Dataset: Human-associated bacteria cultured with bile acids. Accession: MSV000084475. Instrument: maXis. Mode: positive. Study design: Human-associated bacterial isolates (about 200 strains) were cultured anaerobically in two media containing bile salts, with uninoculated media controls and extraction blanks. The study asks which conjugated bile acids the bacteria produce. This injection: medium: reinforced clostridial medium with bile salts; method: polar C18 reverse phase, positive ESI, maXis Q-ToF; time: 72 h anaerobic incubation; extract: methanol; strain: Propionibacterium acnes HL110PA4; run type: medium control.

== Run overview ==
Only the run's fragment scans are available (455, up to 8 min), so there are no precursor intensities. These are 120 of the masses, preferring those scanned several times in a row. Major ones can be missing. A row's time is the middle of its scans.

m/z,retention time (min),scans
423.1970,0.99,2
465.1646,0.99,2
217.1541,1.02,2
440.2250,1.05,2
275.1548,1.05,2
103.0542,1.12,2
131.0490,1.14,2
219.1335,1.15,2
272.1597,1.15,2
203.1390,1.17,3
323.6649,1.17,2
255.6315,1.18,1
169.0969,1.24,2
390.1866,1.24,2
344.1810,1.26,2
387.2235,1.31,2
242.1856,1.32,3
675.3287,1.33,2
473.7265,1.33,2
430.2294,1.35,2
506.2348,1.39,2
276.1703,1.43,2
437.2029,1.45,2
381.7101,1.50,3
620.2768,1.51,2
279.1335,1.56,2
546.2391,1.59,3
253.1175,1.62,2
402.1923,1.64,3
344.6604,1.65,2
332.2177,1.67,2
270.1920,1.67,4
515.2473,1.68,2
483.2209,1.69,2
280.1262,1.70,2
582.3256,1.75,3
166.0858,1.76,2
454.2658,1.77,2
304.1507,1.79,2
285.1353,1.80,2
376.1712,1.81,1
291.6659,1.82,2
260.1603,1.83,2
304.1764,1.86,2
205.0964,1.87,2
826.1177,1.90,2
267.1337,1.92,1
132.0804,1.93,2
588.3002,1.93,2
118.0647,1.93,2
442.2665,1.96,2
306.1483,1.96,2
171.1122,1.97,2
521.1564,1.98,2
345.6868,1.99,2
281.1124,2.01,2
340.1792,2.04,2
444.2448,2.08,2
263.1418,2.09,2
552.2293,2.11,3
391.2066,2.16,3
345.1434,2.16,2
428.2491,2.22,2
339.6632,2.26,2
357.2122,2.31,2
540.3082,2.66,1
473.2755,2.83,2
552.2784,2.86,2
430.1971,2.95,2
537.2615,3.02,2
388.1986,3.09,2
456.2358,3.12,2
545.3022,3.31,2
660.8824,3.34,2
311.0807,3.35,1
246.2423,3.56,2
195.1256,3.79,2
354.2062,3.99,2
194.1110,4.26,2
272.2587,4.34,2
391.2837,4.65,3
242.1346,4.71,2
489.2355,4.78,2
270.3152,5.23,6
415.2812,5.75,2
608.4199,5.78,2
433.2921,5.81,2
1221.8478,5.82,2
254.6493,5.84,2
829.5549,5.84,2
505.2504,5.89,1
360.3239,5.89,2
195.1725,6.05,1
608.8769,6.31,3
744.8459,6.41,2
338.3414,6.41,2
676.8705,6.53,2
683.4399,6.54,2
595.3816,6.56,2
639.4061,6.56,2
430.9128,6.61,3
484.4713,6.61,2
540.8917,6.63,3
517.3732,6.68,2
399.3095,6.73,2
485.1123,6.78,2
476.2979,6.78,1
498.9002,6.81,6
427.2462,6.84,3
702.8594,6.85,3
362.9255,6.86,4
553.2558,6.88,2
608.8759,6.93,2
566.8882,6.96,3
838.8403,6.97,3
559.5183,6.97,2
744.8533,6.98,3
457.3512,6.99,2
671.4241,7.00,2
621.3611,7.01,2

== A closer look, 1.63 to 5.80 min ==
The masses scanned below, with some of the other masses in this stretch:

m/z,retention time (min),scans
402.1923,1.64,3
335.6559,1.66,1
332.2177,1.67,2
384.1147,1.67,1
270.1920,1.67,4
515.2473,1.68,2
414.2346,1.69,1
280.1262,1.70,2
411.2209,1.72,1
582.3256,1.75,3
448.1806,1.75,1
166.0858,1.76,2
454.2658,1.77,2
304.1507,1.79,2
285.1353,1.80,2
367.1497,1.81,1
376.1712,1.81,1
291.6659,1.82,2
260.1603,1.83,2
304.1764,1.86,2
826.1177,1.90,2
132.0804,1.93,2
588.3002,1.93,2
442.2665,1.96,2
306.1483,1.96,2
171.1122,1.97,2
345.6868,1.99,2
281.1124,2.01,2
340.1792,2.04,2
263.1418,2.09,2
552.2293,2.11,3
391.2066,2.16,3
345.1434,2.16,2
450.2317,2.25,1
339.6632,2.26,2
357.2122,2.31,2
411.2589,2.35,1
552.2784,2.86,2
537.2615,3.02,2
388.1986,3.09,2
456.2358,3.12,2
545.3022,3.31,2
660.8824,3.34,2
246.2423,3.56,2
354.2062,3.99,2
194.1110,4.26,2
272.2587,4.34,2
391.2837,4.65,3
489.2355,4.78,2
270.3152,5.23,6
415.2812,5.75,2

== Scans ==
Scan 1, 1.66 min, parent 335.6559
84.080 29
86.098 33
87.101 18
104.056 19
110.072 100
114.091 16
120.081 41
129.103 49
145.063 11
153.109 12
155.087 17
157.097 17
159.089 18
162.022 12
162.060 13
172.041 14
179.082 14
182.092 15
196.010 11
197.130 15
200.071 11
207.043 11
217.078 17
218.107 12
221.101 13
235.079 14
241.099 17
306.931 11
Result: Fragments with one fitting formula: 120.081 C8H10N+. Possible markers: 120.081 (phenylalanine immonium). Formula: undetermined. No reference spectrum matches.

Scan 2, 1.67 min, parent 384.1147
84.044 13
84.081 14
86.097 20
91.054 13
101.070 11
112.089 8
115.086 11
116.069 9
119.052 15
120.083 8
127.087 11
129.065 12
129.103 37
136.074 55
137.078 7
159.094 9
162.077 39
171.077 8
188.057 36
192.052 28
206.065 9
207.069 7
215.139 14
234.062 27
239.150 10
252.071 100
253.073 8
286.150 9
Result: Likely S-N6-succinyladenosine, O=C(O)CC(Nc1ncnc2c1ncn2C1OC(CO)C(O)C1O)C(=O)O (C14H17N5O8, [M+H]+).
Possible structures for C14H17N5O8 [M+H]+ (probability): S-N6-succinyladenosine, O=C(O)CC(Nc1ncnc2c1ncn2C1OC(CO)C(O)C1O)C(=O)O 77% | something else 23%
Peaks: 84.044 = C4H6NO+ | 84.081 = C5H10N+ | 86.097 = C5H12N+ | 91.054 = C7H7+ | 101.070 = C4H9N2O+ | 115.086 = C5H11N2O+ | 127.087 = C6H11N2O+ | 129.065 = C5H9N2O2+ | 129.103 = C6H13N2O+ | 136.074 = C6H8N4+• | 171.077 = C7H11N2O3+ | 188.057 = C8H6N5O+ | 192.052 = C7H6N5O2+ | 206.065 = C7H12NO6+ | 252.071 = C8H14NO8+

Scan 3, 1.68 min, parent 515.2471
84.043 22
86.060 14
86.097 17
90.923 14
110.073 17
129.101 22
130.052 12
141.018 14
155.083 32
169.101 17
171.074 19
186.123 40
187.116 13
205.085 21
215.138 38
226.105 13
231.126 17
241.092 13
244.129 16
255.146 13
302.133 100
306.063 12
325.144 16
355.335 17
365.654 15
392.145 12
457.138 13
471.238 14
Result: C21H35N6O9+; most likely C21H34N6O9 as [M+H]+. No structure assigned. A better scan would help confirm this.
Possible structures for C21H34N6O9 [M+H]+ (probability): CC(C)C(NC(=O)C(N)CC(N)=O)C(=O)N1CCCC1C(=O)NCC(=O)NC(CCC(=O)O)C(=O)O (in silico) 15% | something else 85%
Peaks: 86.060 = C4H8NO+ | 130.052 = C8H6N2+• | 141.018 = C6H5O4+ | 169.101 = C13H13+ | 171.074 = C5H9N5O2+• | 186.123 = C8H16N3O2+ | 205.085 = C10H11N3O2+• | 215.138 = C10H19N2O3+ | 231.126 = C14H17NO2+• | 241.092 = C8H17O8+ | 244.129 = C10H18N3O4+ | 255.146 = C11H19N4O3+ | 392.145 = C18H22N3O7+

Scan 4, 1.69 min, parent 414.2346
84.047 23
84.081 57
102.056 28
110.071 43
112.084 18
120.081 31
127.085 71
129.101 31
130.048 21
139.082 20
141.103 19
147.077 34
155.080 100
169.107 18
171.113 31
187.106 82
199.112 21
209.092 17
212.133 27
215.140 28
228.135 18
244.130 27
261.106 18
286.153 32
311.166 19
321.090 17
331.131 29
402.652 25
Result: Best ion formula, uncertain: C18H32N5O6+.
Possible structures for C18H31N5O6 [M+H]+ (probability): CC(C)CC(NC(=O)CNC(=O)C1CCCN1)C(=O)NC(CCC(N)=O)C(=O)O 19% | something else 81%
Peaks: 84.081 = C5H10N+ | 102.056 = C4H8NO2+ | 110.071 = C5H8N3+ | 120.081 = C8H10N+ | 141.103 = C7H13N2O+ | 147.077 = C5H11N2O3+ | 155.080 = C5H9N5O+• | 171.113 = C8H15N2O2+ | 199.112 = C14H15O+ | 209.092 = C10H13N2O3+ | 215.140 = C10H19N2O3+ | 228.135 = C10H18N3O3+ | 261.106 = C8H15N5O5+• | 286.153 = C13H22N2O5+•

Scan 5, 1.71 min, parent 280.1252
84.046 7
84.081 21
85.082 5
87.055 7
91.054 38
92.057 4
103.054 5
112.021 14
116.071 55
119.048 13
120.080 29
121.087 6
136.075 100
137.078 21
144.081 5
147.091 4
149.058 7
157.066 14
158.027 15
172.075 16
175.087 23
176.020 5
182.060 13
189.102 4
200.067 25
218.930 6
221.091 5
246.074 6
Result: Fragments with one fitting formula: 120.080 C8H10N+, 91.054 C7H7+, 87.055 C3H7N2O+. Possible markers: 120.080 (phenylalanine immonium), 91.054 (benzyl or tropylium). Formula: undetermined. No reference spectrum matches.

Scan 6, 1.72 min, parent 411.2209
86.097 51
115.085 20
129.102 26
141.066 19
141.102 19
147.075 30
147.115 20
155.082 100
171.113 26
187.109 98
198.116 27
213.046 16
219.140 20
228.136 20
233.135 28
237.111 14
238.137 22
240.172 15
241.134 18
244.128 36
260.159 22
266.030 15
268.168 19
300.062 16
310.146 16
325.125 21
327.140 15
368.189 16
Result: Fragments with one fitting formula: 141.066 C6H9N2O2+, 129.102 C6H13N2O+, 86.097 C5H12N+. Possible markers: 86.097 (leucine or isoleucine immonium). Formula: undetermined. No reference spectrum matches.

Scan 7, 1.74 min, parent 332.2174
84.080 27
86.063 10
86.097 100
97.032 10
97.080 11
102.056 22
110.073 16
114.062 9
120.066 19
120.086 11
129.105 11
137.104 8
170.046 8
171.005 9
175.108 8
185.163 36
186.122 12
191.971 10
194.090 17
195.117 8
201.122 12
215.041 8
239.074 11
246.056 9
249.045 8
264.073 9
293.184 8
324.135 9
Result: Best ion formula, uncertain: C15H30N3O5+.
Possible structures for C15H29N3O5 [M+H]+ (probability): Leu-Val-Thr, CC(C)CC(N)C(=O)NC(C(=O)NC(C(=O)O)C(C)O)C(C)C 14% | Marimastat, CNC(=O)C(NC(=O)C(CC(C)C)C(O)C(=O)NO)C(C)(C)C 7% | Leu-Thr-Val, CC(C)CC(N)C(=O)NC(C(=O)NC(C(=O)O)C(C)C)C(C)O 6% | Ile-Val-Thr, CCC(C)C(N)C(=O)NC(C(=O)NC(C(=O)O)C(C)O)C(C)C 3% | something else 70%
Peaks: 86.097 = C5H12N+ | 102.056 = C4H8NO2+ | 120.066 = C4H10NO3+ | 170.046 = C7H8NO4+ | 175.108 = C7H15N2O3+

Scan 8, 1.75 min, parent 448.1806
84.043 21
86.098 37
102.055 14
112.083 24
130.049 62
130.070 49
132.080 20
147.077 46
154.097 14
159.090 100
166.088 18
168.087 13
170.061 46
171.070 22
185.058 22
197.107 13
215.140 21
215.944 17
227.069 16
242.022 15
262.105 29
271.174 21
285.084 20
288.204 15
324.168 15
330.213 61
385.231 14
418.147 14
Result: Best ion formula, uncertain: C20H26N5O7+. A better scan would help confirm this.
Possible structures for C20H25N5O7 [M+H]+ (probability): NC(=O)CCC(NC(=O)C(CC(=O)O)NC(=O)C(N)Cc1c[nH]c2ccccc12)C(=O)O 13% | NC(=O)CC(NC(=O)C(CCC(=O)O)NC(=O)C(N)Cc1c[nH]c2ccccc12)C(=O)O 10% | something else 77%
Peaks: 102.055 = C4H8NO2+ | 132.080 = C9H10N+ | 147.077 = C5H11N2O3+ | 154.097 = C7H12N3O+ | 168.087 = C5H14NO5+ | 170.061 = C11H8NO+ | 185.058 = C10H7N3O+• | 197.107 = C13H13N2+ | 215.140 = C10H19N2O3+ | 227.069 = C12H9N3O2+• | 324.168 = C14H22N5O4+ | 418.147 = C19H22N4O7+•

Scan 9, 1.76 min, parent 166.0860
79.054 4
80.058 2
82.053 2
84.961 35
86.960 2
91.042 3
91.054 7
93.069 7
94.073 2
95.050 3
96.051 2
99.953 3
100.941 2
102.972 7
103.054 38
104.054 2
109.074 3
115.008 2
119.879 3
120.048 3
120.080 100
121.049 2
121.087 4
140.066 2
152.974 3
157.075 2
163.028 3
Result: [M+H]+ of C9H11NO2; best candidate, uncertain: Phenylalanine, NC(Cc1ccccc1)C(=O)O.
Possible structures for C9H11NO2 [M+H]+ (probability): Phenylalanine, NC(Cc1ccccc1)C(=O)O 58% | something else 42%
Peaks: 79.054 = C6H7+ loss of C3H5NO2 | 91.054 = C7H7+ loss of C2H5NO2 | 103.054 = C8H7+ loss of CH5NO2 | 120.080 = C8H10N+ loss of CH2O2

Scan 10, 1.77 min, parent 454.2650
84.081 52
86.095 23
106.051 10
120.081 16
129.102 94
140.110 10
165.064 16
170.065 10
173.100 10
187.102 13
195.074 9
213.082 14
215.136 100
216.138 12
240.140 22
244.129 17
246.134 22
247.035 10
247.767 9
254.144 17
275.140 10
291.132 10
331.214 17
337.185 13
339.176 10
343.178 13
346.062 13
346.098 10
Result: C21H36N5O6+; most likely C21H35N5O6 as [M+H]+. No structure assigned. A better scan would help confirm this.
Possible structures for C21H35N5O6 [M+H]+ (probability): CC(C)C(NC(=O)C1CCCN1C(=O)C(CCCCN)NC(=O)C1CCC(=O)N1)C(=O)O (in silico) 16% | something else 84%
Peaks: 84.081 = C5H10N+ | 86.095 = C5H12N+ | 106.051 = C3H8NO3+ | 120.081 = C8H10N+ | 129.102 = C6H13N2O+ | 170.065 = C4H12NO6+ | 213.082 = C4H13N4O6+ | 244.129 = C10H18N3O4+ | 247.035 = C11H7N2O5+ | 275.140 = C15H19N2O3+ | 331.214 = C18H27N4O2+ | 337.185 = C16H25N4O4+

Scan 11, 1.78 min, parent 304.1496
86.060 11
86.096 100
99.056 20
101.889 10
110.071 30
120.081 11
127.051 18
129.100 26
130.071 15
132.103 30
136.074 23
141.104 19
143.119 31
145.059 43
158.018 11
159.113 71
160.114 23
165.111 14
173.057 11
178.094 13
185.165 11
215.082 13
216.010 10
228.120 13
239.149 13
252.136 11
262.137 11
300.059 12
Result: Composition C12H22N3O6+; not identified further. A better scan would help confirm this.
Possible structures for C12H21N3O6 [M+H]+ (probability): Asp-Gly-Leu, CC(C)CC(NC(=O)CNC(=O)C(N)CC(=O)O)C(=O)O 13% | Gly-Asp-Ile, CCC(C)C(NC(=O)C(CC(=O)O)NC(=O)CN)C(=O)O 12% | Asp-Gly-Ile, CCC(C)C(NC(=O)CNC(=O)C(N)CC(=O)O)C(=O)O 12% | Gly-Asp-Leu, CC(C)CC(NC(=O)C(CC(=O)O)NC(=O)CN)C(=O)O 7% | something else 56%
Peaks: 86.060 = C4H8NO+ | 86.096 = C5H12N+ | 99.056 = C4H7N2O+ | 110.071 = C5H8N3+ | 120.081 = C8H10N+ | 159.113 = C7H15N2O2+ | 173.057 = C9H7N3O+• | 185.165 = C10H21N2O+ | 215.082 = C12H11N2O2+ | 228.120 = C6H18N3O6+ loss of C6H4

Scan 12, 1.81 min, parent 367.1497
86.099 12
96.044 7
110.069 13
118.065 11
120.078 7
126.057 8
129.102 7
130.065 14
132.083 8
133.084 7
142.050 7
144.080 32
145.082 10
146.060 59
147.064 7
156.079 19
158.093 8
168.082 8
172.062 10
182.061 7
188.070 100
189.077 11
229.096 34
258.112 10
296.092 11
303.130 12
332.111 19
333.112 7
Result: [M+H]+ of C17H22N2O7; best candidate, uncertain: 1-beta-D-Glucopyranosyl-L-tryptophan, NC(Cc1cn(C2OC(CO)C(O)C(O)C2O)c2ccccc12)C(=O)O.
Possible structures for C17H22N2O7 [M+H]+ (probability): 1-beta-D-Glucopyranosyl-L-tryptophan, NC(Cc1cn(C2OC(CO)C(O)C(O)C2O)c2ccccc12)C(=O)O 68% | Tryptophan 2-C-mannoside, NC(Cc1c(C2OC(CO)C(O)C(O)C2O)[nH]c2ccccc12)C(=O)O 9% | something else 23%
Peaks: 96.044 = C5H6NO+ | 118.065 = C8H8N+ | 129.102 = C6H13N2O+ | 130.065 = C9H8N+ | 142.050 = C6H8NO3+ | 144.080 = C10H10N+ | 146.060 = C9H8NO+ | 188.070 = C11H10NO2+ | 229.096 = C10H15NO5+• | 258.112 = C15H16NO3+ | 296.092 = C17H14NO4+ | 303.130 = C13H21NO7+• | 332.111 = C17H18NO6+ loss of H2O + NH3

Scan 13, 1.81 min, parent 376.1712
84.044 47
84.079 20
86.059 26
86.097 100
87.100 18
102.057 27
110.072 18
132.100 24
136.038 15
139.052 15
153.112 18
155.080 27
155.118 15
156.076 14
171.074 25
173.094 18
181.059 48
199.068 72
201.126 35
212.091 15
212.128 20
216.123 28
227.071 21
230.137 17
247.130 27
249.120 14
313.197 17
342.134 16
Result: Composition C15H26N3O8+; not identified further. A better scan would help confirm this.
Possible structures for C15H25N3O8 [M+H]+ (probability): Glu-Asp-Leu, CC(C)CC(NC(=O)C(CC(=O)O)NC(=O)C(N)CCC(=O)O)C(=O)O 12% | Glu-Asp-Ile, CCC(C)C(NC(=O)C(CC(=O)O)NC(=O)C(N)CCC(=O)O)C(=O)O 9% | Asp-Glu-Ile, CCC(C)C(NC(=O)C(CCC(=O)O)NC(=O)C(N)CC(=O)O)C(=O)O 6% | Asp-Ile-Glu, CCC(C)C(NC(=O)C(N)CC(=O)O)C(=O)NC(CCC(=O)O)C(=O)O 4% | Leu-Asp-Glu, CC(C)CC(N)C(=O)NC(CC(=O)O)C(=O)NC(CCC(=O)O)C(=O)O 4% | something else 65%
Peaks: 84.044 = C4H6NO+ | 86.097 = C5H12N+ | 155.118 = C8H15N2O+ | 173.094 = C10H11N3+• | 212.091 = C10H14NO4+ | 212.128 = C11H18NO3+ | 216.123 = C10H18NO4+ | 227.071 = C14H11O3+ | 230.137 = C11H20NO4+ | 247.130 = C10H19N2O5+

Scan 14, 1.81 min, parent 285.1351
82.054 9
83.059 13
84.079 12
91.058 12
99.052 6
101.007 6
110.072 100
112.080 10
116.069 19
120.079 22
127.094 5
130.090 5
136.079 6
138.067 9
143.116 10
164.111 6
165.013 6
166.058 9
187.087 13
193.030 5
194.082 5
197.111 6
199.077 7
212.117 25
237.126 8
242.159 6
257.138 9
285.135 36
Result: Best ion formula, uncertain: C15H17N4O2+.
Possible structures for C15H16N4O2 [M+H]+ (probability): CYCLO(-HIS-PHE), O=C1NC(Cc2cnc[nH]2)C(=O)NC1Cc1ccccc1 39% | something else 61%
Peaks: 110.072 = C5H8N3+ | 187.087 = C11H11N2O+ loss of C4H6N2O | 212.117 = C13H14N3+ loss of C2H3NO2 | 285.135 = C15H17N4O2+ (precursor)

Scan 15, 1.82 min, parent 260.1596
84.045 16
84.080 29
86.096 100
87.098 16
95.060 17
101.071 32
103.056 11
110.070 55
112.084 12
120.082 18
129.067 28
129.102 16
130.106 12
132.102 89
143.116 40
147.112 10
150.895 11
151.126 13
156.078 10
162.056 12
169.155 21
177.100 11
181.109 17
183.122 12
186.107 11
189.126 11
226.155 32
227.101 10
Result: C11H22N3O4+; most likely C11H21N3O4 as [M+H]+. No structure assigned. A better scan would help confirm this.
Possible structures for C11H21N3O4 [M+H]+ (probability): Gly-Ala-Ile, CCC(C)C(NC(=O)C(C)NC(=O)CN)C(=O)O 11% | Gly-Ile-Ala, CCC(C)C(NC(=O)CN)C(=O)NC(C)C(=O)O 5% | Ala-Gly-Ile, CCC(C)C(NC(=O)CNC(=O)C(C)N)C(=O)O 4% | something else 80%
Peaks: 84.045 = C4H6NO+ | 84.080 = C5H10N+ | 86.096 = C5H12N+ | 95.060 = C5H7N2+ | 101.071 = C4H9N2O+ | 129.102 = C6H13N2O+ | 132.102 = C6H14NO2+ | 147.112 = C6H15N2O2+ | 156.078 = C6H10N3O2+ | 181.109 = C10H15NO2+• | 189.126 = C11H15N3+•

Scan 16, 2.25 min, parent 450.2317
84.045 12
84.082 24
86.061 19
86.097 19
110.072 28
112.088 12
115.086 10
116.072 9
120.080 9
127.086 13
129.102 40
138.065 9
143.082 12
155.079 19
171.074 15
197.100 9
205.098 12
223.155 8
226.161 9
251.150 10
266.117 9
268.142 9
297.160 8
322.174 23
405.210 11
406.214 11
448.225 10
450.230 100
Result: C19H33N5NaO6+; most likely C19H33N5O6 as [M+Na]+. No structure assigned. This ion alone may not settle the call.
Peaks: 84.045 = C4H6NO+ | 84.082 = C5H10N+ | 86.061 = C4H8NO+ | 86.097 = C5H12N+ | 110.072 = C5H8N3+ | 115.086 = C5H11N2O+ | 120.080 = C8H10N+ | 127.086 = C6H11N2O+ | 129.102 = C6H13N2O+ | 138.065 = C4H9N3NaO+ | 143.082 = C6H11N2O2+ | 155.079 = C5H12N2NaO2+ | 171.074 = C5H12N2NaO3+ | 197.100 = C6H14N4NaO2+ | 266.117 = C17H16NO2+ | 268.142 = C14H19N3NaO+ | 297.160 = C18H21N2O2+ | 405.210 = C18H30N4NaO5+ loss of CH3NO

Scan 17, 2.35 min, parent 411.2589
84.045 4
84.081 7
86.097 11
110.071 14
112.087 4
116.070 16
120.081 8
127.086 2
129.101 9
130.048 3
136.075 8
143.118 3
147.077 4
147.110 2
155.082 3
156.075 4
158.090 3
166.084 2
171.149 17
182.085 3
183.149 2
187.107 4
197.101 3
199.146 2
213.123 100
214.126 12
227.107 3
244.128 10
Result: C20H35N4O5+; most likely C20H34N4O5 as [M+H]+. No structure assigned.
Possible structures for C20H34N4O5 [M+H]+ (probability): CC(C)C(N)C(=O)NC(C(=O)N1CCCC1C(=O)N1CCCC1C(=O)O)C(C)C 48% | something else 52%
Peaks: 84.045 = C4H6NO+ | 84.081 = C5H10N+ | 86.097 = C5H12N+ | 110.071 = C5H8N3+ | 116.070 = C5H10NO2+ | 120.081 = C8H10N+ | 136.075 = C8H10NO+ | 147.077 = C5H11N2O3+ | 171.149 = C9H19N2O+ | 213.123 = C10H17N2O3+ | 244.128 = C10H18N3O4+

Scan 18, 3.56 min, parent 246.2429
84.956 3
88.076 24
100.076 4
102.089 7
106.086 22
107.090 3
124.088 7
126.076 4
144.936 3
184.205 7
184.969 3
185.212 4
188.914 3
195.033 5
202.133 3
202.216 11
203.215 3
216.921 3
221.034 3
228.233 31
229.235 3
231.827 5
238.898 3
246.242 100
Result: Composition C14H32NO2+; not identified further.
Peaks: 184.205 = C12H26N+ loss of C2H6O2 | 202.216 = C12H28NO+ loss of C2H4O | 228.233 = C14H30NO+ loss of H2O | 246.242 = C14H32NO2+ (precursor)

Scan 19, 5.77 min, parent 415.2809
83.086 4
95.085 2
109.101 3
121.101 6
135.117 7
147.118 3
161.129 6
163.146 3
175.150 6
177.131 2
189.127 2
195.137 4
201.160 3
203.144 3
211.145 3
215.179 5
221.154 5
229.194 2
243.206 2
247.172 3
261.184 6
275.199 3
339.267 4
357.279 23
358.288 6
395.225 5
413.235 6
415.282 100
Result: C24H40O4, [M+Na]+: Deoxycholic acid or an isomer (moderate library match). CC(CCC(=O)O)C1CCC2C3CCC4CC(O)CCC4(C)C3CC(O)C12C Could also be Isodeoxycholic acid (CC(CCC(=O)O)C1CCC2C3C(O)CC4CCCCC4(C)C3CC(O)C12C).
Peaks: 95.085 = C7H11+ | 109.101 = C8H13+ | 121.101 = C9H13+ | 135.117 = C10H15+ | 195.137 = C10H20NaO2+ | 215.179 = C16H23+ | 221.154 = C14H21O2+ | 357.279 = C24H37O2+ | 358.288 = C24H38O2+• | 415.282 = C24H40NaO4+ (precursor)

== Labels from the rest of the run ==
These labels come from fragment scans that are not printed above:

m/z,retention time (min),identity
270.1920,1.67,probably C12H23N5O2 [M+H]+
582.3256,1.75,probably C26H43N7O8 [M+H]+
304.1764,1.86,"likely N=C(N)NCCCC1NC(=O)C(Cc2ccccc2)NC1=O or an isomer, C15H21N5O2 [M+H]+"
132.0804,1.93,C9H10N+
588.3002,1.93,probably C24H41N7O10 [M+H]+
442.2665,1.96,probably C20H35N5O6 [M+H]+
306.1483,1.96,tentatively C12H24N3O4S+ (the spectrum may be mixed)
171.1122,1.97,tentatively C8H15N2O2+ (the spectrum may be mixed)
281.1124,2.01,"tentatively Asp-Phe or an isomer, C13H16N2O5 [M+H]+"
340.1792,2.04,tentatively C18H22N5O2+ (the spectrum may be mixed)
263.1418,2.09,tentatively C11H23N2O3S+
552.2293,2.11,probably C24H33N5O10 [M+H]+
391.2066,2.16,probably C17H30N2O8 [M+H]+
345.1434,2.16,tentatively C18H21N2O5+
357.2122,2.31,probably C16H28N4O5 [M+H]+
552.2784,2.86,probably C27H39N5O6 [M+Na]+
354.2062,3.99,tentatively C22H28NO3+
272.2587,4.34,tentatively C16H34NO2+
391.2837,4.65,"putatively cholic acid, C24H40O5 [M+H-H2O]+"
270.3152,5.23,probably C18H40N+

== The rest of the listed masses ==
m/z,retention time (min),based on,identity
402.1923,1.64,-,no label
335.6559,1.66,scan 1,no label
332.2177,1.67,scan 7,tentatively C15H30N3O5+
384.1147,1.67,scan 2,"likely S-N6-succinyladenosine, C14H17N5O8 [M+H]+"
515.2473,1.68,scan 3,probably C21H34N6O9 [M+H]+
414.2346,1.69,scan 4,tentatively C18H32N5O6+
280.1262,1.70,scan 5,no label
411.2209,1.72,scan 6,no label
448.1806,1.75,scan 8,tentatively C20H26N5O7+
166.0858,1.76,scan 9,"tentatively Phenylalanine, C9H11NO2 [M+H]+"
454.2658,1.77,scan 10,probably C21H35N5O6 [M+H]+
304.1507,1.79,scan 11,probably C12H22N3O6+
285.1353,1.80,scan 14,tentatively C15H17N4O2+
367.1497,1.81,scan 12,"tentatively 1-beta-D-Glucopyranosyl-L-tryptophan, C17H22N2O7 [M+H]+"
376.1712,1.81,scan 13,probably C15H26N3O8+
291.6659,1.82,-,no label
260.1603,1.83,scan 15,probably C11H21N3O4 [M+H]+
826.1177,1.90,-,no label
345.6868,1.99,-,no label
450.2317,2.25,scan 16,probably C19H33N5O6 [M+Na]+
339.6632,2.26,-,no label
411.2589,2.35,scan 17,probably C20H34N4O5 [M+H]+
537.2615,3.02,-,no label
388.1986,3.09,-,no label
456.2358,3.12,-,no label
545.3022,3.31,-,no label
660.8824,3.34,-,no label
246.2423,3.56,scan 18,C14H32NO2+
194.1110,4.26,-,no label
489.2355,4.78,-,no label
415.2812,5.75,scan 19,"tentatively Deoxycholic acid or an isomer, C24H40O4 [M+Na]+"